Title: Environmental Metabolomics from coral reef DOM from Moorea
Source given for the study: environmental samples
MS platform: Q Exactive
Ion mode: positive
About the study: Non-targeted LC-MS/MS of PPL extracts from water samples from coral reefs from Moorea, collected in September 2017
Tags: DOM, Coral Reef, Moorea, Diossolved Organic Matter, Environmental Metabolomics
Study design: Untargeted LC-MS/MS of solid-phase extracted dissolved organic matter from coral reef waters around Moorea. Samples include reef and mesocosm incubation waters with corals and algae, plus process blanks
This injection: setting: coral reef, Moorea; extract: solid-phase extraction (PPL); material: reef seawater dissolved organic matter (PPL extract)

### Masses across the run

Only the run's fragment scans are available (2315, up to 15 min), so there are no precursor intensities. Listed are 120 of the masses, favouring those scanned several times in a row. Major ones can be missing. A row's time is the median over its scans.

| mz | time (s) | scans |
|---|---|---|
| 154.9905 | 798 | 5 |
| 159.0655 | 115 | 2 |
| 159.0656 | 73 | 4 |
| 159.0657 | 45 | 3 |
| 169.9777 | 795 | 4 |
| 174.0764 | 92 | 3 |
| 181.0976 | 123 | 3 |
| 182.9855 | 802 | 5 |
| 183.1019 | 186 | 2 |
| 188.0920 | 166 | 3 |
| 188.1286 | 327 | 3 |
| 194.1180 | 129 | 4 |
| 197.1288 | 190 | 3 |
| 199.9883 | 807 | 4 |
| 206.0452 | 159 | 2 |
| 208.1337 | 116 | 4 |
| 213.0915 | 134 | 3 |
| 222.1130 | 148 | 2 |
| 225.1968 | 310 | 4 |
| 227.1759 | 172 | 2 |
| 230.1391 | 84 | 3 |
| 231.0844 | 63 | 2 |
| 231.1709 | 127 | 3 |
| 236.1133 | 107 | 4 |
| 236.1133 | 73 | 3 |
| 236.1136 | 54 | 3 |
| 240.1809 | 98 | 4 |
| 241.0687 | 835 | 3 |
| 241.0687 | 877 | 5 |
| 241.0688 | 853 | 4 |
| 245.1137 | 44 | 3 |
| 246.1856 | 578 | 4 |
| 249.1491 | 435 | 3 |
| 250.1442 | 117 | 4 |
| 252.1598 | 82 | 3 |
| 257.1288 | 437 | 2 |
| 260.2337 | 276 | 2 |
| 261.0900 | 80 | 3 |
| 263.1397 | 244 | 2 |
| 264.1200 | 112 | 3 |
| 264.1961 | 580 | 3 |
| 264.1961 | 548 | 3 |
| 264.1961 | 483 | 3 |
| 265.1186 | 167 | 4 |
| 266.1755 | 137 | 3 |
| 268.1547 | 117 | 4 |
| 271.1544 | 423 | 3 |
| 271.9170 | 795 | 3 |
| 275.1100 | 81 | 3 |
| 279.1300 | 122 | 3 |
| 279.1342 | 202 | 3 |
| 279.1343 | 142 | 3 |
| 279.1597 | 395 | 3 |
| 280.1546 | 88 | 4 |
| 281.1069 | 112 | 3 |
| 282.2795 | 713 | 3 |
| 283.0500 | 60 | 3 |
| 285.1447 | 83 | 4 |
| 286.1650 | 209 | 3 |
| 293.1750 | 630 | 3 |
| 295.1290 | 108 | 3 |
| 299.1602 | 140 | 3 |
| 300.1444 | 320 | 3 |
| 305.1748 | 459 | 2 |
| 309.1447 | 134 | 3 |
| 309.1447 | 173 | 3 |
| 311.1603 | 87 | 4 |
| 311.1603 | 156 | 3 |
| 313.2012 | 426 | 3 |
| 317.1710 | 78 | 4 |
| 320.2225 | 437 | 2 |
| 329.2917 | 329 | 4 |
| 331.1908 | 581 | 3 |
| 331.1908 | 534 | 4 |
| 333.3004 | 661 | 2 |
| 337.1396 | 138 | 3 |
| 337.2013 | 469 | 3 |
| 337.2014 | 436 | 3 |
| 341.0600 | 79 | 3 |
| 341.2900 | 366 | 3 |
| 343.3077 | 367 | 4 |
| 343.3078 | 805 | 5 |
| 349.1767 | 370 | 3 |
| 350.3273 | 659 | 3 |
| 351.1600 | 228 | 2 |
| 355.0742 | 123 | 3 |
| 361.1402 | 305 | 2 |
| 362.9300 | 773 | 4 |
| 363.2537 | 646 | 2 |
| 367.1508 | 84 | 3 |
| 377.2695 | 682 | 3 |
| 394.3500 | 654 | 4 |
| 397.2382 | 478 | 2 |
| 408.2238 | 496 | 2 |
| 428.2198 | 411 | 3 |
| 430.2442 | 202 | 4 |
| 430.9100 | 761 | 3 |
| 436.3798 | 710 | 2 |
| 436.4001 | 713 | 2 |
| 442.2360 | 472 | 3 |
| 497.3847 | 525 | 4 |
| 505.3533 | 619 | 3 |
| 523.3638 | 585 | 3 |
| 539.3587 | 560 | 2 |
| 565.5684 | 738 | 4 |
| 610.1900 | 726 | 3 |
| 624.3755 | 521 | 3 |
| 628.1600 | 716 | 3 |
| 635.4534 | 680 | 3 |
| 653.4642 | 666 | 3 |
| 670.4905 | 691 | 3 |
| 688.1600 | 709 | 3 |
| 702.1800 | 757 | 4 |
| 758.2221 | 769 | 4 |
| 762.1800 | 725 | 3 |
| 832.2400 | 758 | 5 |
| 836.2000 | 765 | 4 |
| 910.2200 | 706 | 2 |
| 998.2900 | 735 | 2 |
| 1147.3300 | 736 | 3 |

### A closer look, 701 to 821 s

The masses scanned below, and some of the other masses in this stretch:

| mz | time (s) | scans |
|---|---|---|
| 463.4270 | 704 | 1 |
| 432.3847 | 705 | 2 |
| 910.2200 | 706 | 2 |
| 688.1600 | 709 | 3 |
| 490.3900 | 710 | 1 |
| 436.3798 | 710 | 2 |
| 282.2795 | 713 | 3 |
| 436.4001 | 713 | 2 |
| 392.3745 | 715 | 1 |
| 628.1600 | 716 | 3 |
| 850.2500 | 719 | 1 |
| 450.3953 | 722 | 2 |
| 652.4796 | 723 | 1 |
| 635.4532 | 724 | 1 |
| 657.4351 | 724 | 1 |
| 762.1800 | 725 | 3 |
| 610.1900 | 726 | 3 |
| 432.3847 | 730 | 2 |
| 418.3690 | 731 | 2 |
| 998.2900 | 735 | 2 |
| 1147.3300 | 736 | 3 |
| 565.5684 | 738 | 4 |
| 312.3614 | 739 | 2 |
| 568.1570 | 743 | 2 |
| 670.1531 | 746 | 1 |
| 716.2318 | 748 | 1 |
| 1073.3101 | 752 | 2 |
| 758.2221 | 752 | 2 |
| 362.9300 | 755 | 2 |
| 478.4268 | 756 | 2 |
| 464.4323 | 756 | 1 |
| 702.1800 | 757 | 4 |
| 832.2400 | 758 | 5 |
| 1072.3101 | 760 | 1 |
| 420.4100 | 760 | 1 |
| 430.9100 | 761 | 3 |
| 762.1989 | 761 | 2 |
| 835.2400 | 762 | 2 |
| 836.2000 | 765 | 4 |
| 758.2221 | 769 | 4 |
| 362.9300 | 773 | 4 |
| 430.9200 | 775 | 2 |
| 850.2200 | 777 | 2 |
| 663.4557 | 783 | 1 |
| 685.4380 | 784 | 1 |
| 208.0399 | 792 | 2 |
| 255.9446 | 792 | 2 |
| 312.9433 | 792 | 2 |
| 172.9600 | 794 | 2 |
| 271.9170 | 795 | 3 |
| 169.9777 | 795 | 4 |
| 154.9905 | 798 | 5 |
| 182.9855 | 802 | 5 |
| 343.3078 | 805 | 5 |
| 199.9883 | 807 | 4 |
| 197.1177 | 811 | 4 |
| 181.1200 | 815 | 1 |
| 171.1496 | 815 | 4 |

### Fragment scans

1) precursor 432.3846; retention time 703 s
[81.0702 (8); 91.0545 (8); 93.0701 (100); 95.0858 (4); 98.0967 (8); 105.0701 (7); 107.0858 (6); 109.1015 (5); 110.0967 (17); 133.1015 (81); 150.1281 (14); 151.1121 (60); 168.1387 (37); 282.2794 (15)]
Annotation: Ion C28H50NO2+, likely [M+H]+ of C28H49NO2; structure open. (p = 0.77).
Fragment ions: 282.2794: C18H36NO+ loss of C10H14O | 168.1387: C10H18NO+ | 151.1121: C10H15O+ | 150.1281: C10H16N+ | 133.1015: C10H13+ | 110.0967: C7H12N+ | 109.1015: C8H13+ | 107.0858: C8H11+ | 105.0701: C8H9+ | 98.0967: C6H12N+ | 95.0858: C7H11+ | 93.0701: C7H9+ | 91.0545: C7H7+ | 81.0702: C6H9+

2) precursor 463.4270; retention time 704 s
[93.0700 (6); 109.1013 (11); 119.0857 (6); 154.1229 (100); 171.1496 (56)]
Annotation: The ion is C29H55N2O2+. (p = 0.99).
Fragment ions: 171.1496: C9H19N2O+ | 154.1229: C9H16NO+ | 119.0857: C9H11+ | 109.1013: C8H13+ | 93.0700: C7H9+

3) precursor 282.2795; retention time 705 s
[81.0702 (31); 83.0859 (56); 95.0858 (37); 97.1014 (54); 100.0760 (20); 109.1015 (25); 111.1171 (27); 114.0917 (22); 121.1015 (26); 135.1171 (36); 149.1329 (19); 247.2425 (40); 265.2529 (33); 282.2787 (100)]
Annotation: The ion is C18H36NO+. (p = 1.00).
Fragment ions: 282.2787: precursor | 265.2529: C18H33O+ loss of NH3 | 247.2425: C18H31+ loss of H2O + NH3 | 149.1329: C11H17+ | 135.1171: C10H15+ | 121.1015: C9H13+ | 114.0917: C6H12NO+ loss of C12H24 | 111.1171: C8H15+ loss of C10H21NO | 109.1015: C8H13+ loss of C10H23NO | 100.0760: C5H10NO+ loss of C13H26 | 97.1014: C7H13+ loss of C11H23NO | 95.0858: C7H11+ loss of C11H25NO | 83.0859: C6H11+ loss of C12H25NO | 81.0702: C6H9+

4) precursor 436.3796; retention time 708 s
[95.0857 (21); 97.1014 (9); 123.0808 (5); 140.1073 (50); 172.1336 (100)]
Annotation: Ion C27H50NO3+, likely [M+H]+ of C27H49NO3; structure open. (p = 0.97).
Fragment ions: 172.1336: C9H18NO2+ | 140.1073: C8H14NO+ | 123.0808: C8H11O+ | 97.1014: C7H13+ | 95.0857: C7H11+

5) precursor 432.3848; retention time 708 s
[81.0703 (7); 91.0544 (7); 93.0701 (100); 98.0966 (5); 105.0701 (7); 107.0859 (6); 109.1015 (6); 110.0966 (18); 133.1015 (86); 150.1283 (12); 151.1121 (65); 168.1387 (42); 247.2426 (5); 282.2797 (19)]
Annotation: Ion C28H50NO2+, likely [M+H]+ of C28H49NO2; structure open. (p = 0.77).
Fragment ions: 282.2797: C18H36NO+ loss of C10H14O | 247.2426: C18H31+ loss of C10H19NO2 | 168.1387: C10H18NO+ | 151.1121: C10H15O+ | 150.1283: C10H16N+ | 133.1015: C10H13+ | 110.0966: C7H12N+ | 109.1015: C8H13+ | 107.0859: C8H11+ | 105.0701: C8H9+ | 98.0966: C6H12N+ | 93.0701: C7H9+ | 91.0544: C7H7+ | 81.0703: C6H9+

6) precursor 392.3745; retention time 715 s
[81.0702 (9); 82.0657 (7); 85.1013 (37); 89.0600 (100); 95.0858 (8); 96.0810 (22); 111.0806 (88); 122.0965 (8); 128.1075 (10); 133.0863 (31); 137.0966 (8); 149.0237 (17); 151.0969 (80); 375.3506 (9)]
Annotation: The ion is C22H50NO4+. (p = 1.00).
Fragment ions: 151.0969: C6H15O4+ | 137.0966: C9H13O+ | 111.0806: C7H11O+ | 95.0858: C7H11+ | 85.1013: C6H13+ | 81.0702: C6H9+

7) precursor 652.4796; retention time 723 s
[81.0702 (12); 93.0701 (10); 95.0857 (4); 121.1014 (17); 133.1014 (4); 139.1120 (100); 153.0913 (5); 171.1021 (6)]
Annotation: Ion C37H66NO8+, likely [M+NH4]+ of C37H62O8; structure open. (p = 0.86).
Fragment ions: 171.1021: C9H15O3+ | 153.0913: C9H13O2+ | 139.1120: C9H15O+ | 133.1014: C10H13+ | 121.1014: C9H13+ | 95.0857: C7H11+ | 93.0701: C7H9+ | 81.0702: C6H9+

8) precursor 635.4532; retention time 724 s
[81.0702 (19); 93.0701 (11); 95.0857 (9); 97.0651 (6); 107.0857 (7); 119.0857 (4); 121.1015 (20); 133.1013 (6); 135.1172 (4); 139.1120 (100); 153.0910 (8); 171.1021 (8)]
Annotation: Comes out with scan 7, and together they fit one molecule, C37H62O8, as [M+NH4]+ there and [M+H]+ here. The ion is then C37H63O8+.
Fragment ions: 171.1021: C9H15O3+ | 153.0910: C9H13O2+ | 139.1120: C9H15O+ | 135.1172: C10H15+ | 133.1013: C10H13+ | 121.1015: C9H13+ | 119.0857: C9H11+ | 107.0857: C8H11+ | 97.0651: C6H9O+ | 95.0857: C7H11+ | 93.0701: C7H9+ | 81.0702: C6H9+

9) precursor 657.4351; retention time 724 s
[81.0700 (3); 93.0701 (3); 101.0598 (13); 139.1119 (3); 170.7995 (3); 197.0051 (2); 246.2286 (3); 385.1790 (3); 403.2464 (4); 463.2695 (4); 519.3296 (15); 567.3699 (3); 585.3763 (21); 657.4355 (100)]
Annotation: Comes out with scan 7, and together they fit one molecule, C37H62O8, as [M+NH4]+ there and [M+Na]+ here. So this ion is probably C37H62NaO8+.
Fragment ions: 657.4355: precursor | 585.3763: C33H54NaO7+ loss of C4H8O | 519.3296: C28H48NaO7+ loss of C9H14O | 463.2695: C26H39O7+ loss of C11H23NaO | 403.2464: C22H36NaO5+ | 197.0051: C6H6NaO6+ | 139.1119: C9H15O+ | 101.0598: C5H9O2+ | 93.0701: C7H9+ | 81.0700: C6H9+

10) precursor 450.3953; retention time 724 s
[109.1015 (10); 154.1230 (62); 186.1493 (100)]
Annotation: The ion is C28H52NO3+. (p = 1.00).
Fragment ions: 186.1493: C10H20NO2+ | 154.1230: C9H16NO+ | 109.1015: C8H13+

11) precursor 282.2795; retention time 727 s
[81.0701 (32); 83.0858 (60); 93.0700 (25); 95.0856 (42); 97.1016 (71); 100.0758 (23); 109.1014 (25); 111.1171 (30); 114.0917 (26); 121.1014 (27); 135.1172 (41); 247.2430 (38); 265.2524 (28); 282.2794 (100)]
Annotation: The ion is C18H36NO+. May be an in-source fragment. (p = 1.00).
Fragment ions: 282.2794: precursor | 265.2524: C18H33O+ loss of NH3 | 247.2430: C18H31+ loss of H2O + NH3 | 135.1172: C10H15+ | 121.1014: C9H13+ | 114.0917: C6H12NO+ loss of C12H24 | 111.1171: C8H15+ loss of C10H21NO | 109.1014: C8H13+ loss of C10H23NO | 100.0758: C5H10NO+ loss of C13H26 | 97.1016: C7H13+ loss of C11H23NO | 95.0856: C7H11+ loss of C11H25NO | 93.0700: C7H9+ | 83.0858: C6H11+ loss of C12H25NO | 81.0701: C6H9+

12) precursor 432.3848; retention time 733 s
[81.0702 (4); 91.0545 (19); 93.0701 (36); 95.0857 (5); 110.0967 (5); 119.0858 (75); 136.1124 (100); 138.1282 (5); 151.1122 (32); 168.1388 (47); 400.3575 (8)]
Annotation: Ion C28H50NO2+, likely [M+H]+ of C28H49NO2; structure open. (p = 0.73).
Fragment ions: 400.3575: C27H46NO+ loss of CH4O | 168.1388: C10H18NO+ | 151.1122: C10H15O+ | 138.1282: C9H16N+ | 136.1124: C9H14N+ | 119.0858: C9H11+ | 110.0967: C7H12N+ | 95.0857: C7H11+ | 93.0701: C7H9+ | 91.0545: C7H7+ | 81.0702: C6H9+

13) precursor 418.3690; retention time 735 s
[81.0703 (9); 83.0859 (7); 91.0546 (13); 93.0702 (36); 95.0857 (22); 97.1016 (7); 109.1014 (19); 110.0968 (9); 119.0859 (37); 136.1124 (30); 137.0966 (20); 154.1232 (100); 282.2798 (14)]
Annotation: Best ion formula, uncertain: C27H48NO2+. (p = 0.60).
Fragment ions: 282.2798: C18H36NO+ loss of C9H12O | 154.1232: C9H16NO+ | 137.0966: C9H13O+ | 136.1124: C9H14N+ | 119.0859: C9H11+ | 110.0968: C7H12N+ | 109.1014: C8H13+ | 97.1016: C7H13+ | 95.0857: C7H11+ | 93.0702: C7H9+ | 91.0546: C7H7+ | 83.0859: C6H11+ | 81.0703: C6H9+

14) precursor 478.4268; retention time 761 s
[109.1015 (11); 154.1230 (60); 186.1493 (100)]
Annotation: Ion C30H56NO3+, likely [M+H]+ of C30H55NO3; structure open. (p = 0.88).
Fragment ions: 186.1493: C10H20NO2+ | 154.1230: C9H16NO+ | 109.1015: C8H13+
Candidates for C30H55NO3 [M+H]+, with the chance of each: CCCCCCCCC=CCCCCCCCCCC(=O)NCC1(CC(=O)OC)CCCCC1 (in silico): 0.14 | other: 0.86

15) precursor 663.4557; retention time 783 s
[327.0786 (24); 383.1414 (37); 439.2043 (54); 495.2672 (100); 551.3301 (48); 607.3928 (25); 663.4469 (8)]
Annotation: Level 2: Tris(2,4-di-tert-butylphenyl)phosphate | C42H63O4P | [M+H]+ | CC(C)(C)c1ccc(OP(=O)(Oc2ccc(C(C)(C)C)cc2C(C)(C)C)Oc2ccc(C(C)(C)C)cc2C(C)(C)C)c(C(C)(C)C)c1 A positional isomer or stereoisomer could give the same spectrum.
Fragment ions: 607.3928: C38H56O4P+ loss of C4H8 | 551.3301: C34H48O4P+ loss of C8H16 | 495.2672: C30H40O4P+ loss of C12H24 | 439.2043: C26H32O4P+ | 383.1414: C22H24O4P+

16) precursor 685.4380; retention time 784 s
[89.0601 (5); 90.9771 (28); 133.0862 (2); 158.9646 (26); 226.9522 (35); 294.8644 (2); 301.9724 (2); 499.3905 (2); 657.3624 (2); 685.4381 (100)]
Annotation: Elutes with scan 15, and the two masses fit one molecule, C42H63O4P, as [M+H]+ there and [M+Na]+ here. That would make the ion C42H63NaO4P+.

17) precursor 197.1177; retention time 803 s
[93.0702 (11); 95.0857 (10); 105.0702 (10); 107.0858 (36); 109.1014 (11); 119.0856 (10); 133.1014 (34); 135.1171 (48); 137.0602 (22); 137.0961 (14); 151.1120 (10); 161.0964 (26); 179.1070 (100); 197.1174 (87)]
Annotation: Level 2: Loliolide | C11H16O3 | [M+H]+ | CC1(C)CC(O)CC2(C)OC(=O)C=C12.
Fragment ions: 197.1174: precursor | 179.1070: C11H15O2+ loss of H2O | 161.0964: C11H13O+ loss of 2 H2O | 151.1120: C10H15O+ loss of CH2O2 | 137.0961: C9H13O+ loss of C2H4O2 | 137.0602: C8H9O2+ loss of C3H8O | 135.1171: C10H15+ loss of CH2O3 | 133.1014: C10H13+ loss of CH2O2 + H2O | 119.0856: C9H11+ loss of C2H6O3 | 109.1014: C8H13+ loss of C3H4O3 | 107.0858: C8H11+ loss of C3H6O3 | 105.0702: C8H9+ loss of C3H8O3 | 95.0857: C7H11+ loss of C4H6O3 | 93.0702: C7H9+ loss of C4H8O3

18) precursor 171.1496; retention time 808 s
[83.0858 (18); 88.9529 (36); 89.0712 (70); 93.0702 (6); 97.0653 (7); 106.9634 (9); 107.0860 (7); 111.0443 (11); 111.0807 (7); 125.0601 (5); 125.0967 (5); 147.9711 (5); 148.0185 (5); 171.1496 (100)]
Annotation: Ion C9H19N2O+, likely [M+H]+ of C9H18N2O; structure open. (p = 0.95).
Fragment ions: 171.1496: precursor | 125.0967: C8H13O+ loss of CH6N2 | 111.0807: C7H11O+ loss of C2H8N2 | 107.0860: C8H11+ | 97.0653: C6H9O+ loss of C3H10N2 | 93.0702: C7H9+ | 89.0712: C3H9N2O+ loss of C6H10 | 83.0858: C6H11+ loss of C3H8N2O

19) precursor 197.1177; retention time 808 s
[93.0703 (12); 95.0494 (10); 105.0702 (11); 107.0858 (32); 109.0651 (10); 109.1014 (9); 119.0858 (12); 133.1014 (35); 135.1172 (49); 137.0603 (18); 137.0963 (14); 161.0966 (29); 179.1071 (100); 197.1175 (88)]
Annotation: Putatively Loliolide (C11H16O3, [M+H]+): C12=CC(=O)OC1(C)CC(O)CC2(C)C.
Fragment ions: 197.1175: precursor | 179.1071: C11H15O2+ loss of H2O | 161.0966: C11H13O+ loss of 2 H2O | 137.0963: C9H13O+ loss of C2H4O2 | 137.0603: C8H9O2+ loss of C3H8O | 135.1172: C10H15+ loss of CH2O3 | 133.1014: C10H13+ loss of CH2O2 + H2O | 119.0858: C9H11+ loss of C2H6O3 | 109.1014: C8H13+ loss of C3H4O3 | 109.0651: C7H9O+ loss of C4H8O2 | 107.0858: C8H11+ loss of C3H6O3 | 105.0702: C8H9+ loss of C3H8O3 | 95.0494: C6H7O+ loss of C5H10O2 | 93.0703: C7H9+ loss of C4H8O3

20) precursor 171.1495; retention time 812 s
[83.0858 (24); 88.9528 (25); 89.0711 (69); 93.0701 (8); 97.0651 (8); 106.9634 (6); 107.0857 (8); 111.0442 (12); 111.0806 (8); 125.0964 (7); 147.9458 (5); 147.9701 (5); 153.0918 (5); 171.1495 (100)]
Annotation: Ion C9H19N2O+, likely [M+H]+ of C9H18N2O; structure open. (p = 0.95).
Fragment ions: 171.1495: precursor | 125.0964: C8H13O+ loss of CH6N2 | 111.0806: C7H11O+ loss of C2H8N2 | 107.0857: C8H11+ | 97.0651: C6H9O+ loss of C3H10N2 | 93.0701: C7H9+ | 89.0711: C3H9N2O+ loss of C6H10 | 83.0858: C6H11+ loss of C3H8N2O

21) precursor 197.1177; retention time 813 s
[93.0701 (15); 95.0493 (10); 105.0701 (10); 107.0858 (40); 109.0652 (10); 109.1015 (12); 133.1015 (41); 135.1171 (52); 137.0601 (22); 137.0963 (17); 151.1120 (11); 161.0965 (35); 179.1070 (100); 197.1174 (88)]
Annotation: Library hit: Loliolide; C11H16O3; [M+H]+; CC1(C)CC(O)CC2(C)OC(=O)C=C12.
Fragment ions: 197.1174: precursor | 179.1070: C11H15O2+ loss of H2O | 161.0965: C11H13O+ loss of 2 H2O | 151.1120: C10H15O+ loss of CH2O2 | 137.0963: C9H13O+ loss of C2H4O2 | 137.0601: C8H9O2+ loss of C3H8O | 135.1171: C10H15+ loss of CH2O3 | 133.1015: C10H13+ loss of CH2O2 + H2O | 109.1015: C8H13+ loss of C3H4O3 | 109.0652: C7H9O+ loss of C4H8O2 | 107.0858: C8H11+ loss of C3H6O3 | 105.0701: C8H9+ loss of C3H8O3 | 95.0493: C6H7O+ loss of C5H10O2 | 93.0701: C7H9+ loss of C4H8O3

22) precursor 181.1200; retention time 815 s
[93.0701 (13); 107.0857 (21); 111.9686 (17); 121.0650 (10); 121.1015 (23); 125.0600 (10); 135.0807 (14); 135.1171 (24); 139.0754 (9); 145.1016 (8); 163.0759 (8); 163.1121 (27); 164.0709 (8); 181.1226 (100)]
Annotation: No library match. Formula: undetermined. Low-mass fragments fit 135.0807 C9H11O+, 121.0650 C8H9O+, 107.0857 C8H11+.

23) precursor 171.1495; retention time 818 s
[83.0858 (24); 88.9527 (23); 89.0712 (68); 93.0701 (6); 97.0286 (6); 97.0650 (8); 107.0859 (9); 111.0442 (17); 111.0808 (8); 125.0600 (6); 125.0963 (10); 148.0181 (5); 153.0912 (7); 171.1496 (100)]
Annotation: Ion C9H19N2O+, likely [M+H]+ of C9H18N2O; structure open. (p = 0.95).
Fragment ions: 171.1496: precursor | 125.0963: C8H13O+ loss of CH6N2 | 111.0808: C7H11O+ loss of C2H8N2 | 107.0859: C8H11+ | 97.0650: C6H9O+ loss of C3H10N2 | 93.0701: C7H9+ | 89.0712: C3H9N2O+ loss of C6H10 | 83.0858: C6H11+ loss of C3H8N2O

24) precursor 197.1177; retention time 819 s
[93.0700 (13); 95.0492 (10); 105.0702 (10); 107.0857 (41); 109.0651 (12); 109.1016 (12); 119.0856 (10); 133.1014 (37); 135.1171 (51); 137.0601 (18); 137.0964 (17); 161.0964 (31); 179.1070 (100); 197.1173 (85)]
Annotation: Putatively Loliolide (C11H16O3, [M+H]+): CC1(C)CC(O)CC2(C)OC(=O)C=C12.
Fragment ions: 197.1173: precursor | 179.1070: C11H15O2+ loss of H2O | 161.0964: C11H13O+ loss of 2 H2O | 137.0964: C9H13O+ loss of C2H4O2 | 137.0601: C8H9O2+ loss of C3H8O | 135.1171: C10H15+ loss of CH2O3 | 133.1014: C10H13+ loss of CH2O2 + H2O | 119.0856: C9H11+ loss of C2H6O3 | 109.1016: C8H13+ loss of C3H4O3 | 109.0651: C7H9O+ loss of C4H8O2 | 107.0857: C8H11+ loss of C3H6O3 | 105.0702: C8H9+ loss of C3H8O3 | 95.0492: C6H7O+ loss of C5H10O2 | 93.0700: C7H9+ loss of C4H8O3

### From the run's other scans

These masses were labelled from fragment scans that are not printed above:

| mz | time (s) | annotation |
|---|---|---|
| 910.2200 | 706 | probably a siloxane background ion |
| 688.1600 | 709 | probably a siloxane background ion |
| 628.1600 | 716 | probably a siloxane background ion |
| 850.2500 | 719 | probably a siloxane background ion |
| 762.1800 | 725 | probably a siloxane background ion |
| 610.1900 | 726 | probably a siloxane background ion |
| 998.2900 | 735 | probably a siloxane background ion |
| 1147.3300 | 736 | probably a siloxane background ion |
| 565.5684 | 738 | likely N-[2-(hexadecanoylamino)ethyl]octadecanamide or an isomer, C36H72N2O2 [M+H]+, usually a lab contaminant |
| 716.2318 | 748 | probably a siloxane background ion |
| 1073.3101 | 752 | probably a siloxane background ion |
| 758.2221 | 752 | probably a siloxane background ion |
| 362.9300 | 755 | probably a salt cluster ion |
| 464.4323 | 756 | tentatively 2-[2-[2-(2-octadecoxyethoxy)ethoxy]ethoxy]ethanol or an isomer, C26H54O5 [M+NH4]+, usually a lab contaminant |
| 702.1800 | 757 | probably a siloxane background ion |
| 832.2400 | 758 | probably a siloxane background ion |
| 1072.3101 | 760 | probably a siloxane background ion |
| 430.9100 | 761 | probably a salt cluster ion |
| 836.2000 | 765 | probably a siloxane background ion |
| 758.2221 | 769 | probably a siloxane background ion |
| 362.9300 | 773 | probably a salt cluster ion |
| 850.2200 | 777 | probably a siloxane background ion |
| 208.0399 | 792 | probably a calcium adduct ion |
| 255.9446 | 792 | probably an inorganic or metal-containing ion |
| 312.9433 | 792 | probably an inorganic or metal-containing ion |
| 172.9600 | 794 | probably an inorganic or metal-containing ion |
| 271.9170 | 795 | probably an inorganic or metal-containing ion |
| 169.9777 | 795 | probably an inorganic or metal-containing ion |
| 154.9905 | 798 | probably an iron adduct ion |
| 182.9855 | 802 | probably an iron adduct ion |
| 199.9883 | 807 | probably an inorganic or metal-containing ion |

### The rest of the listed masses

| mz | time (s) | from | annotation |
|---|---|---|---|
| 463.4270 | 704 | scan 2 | C29H55N2O2+ |
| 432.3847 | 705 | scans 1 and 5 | probably C28H49NO2 [M+H]+ |
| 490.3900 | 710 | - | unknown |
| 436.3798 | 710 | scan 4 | probably C27H49NO3 [M+H]+ |
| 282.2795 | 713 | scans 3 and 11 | C18H36NO+ |
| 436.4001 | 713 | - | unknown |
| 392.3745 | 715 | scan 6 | C22H50NO4+ |
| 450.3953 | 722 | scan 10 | C28H52NO3+ |
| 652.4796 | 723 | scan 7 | probably C37H62O8 [M+NH4]+ |
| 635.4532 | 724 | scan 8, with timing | probably [M+H]+ of the molecule that gives 652.4796 (C37H62O8) |
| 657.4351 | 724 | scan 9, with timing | probably [M+Na]+ of the molecule that gives 652.4796 (C37H62O8) |
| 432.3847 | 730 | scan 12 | probably C28H49NO2 [M+H]+ |
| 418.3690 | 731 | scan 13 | tentatively C27H48NO2+ |
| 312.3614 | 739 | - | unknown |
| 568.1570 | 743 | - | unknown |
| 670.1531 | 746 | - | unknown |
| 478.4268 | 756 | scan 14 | probably C30H55NO3 [M+H]+ |
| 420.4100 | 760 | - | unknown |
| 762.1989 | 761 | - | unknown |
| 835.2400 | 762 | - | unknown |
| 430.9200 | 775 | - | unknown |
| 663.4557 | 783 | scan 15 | putatively Tris(2,4-di-tert-butylphenyl)phosphate, C42H63O4P [M+H]+, usually a lab contaminant |
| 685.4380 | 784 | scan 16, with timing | probably [M+Na]+ of the molecule that gives 663.4557 (putatively Tris(2,4-di-tert-butylphenyl)phosphate), usually a lab contaminant |
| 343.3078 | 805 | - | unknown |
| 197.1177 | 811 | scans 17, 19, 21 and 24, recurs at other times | putatively Loliolide, C11H16O3 [M+H]+ (perhaps background, or a peak's tail) |
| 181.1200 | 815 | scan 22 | unknown |
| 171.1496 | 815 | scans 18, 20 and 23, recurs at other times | probably C9H18N2O [M+H]+ (perhaps background, or a peak's tail) |

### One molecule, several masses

- At 723 s, 3 masses probably come from one molecule, C37H62O8: 652.4796 [M+NH4]+, 635.4532 [M+H]+ and 657.4351 [M+Na]+.
- At 783 s, 2 masses probably come from one molecule, putatively Tris(2,4-di-tert-butylphenyl)phosphate (C42H63O4P), usually a lab contaminant: 663.4557 [M+H]+ and 685.4380 [M+Na]+.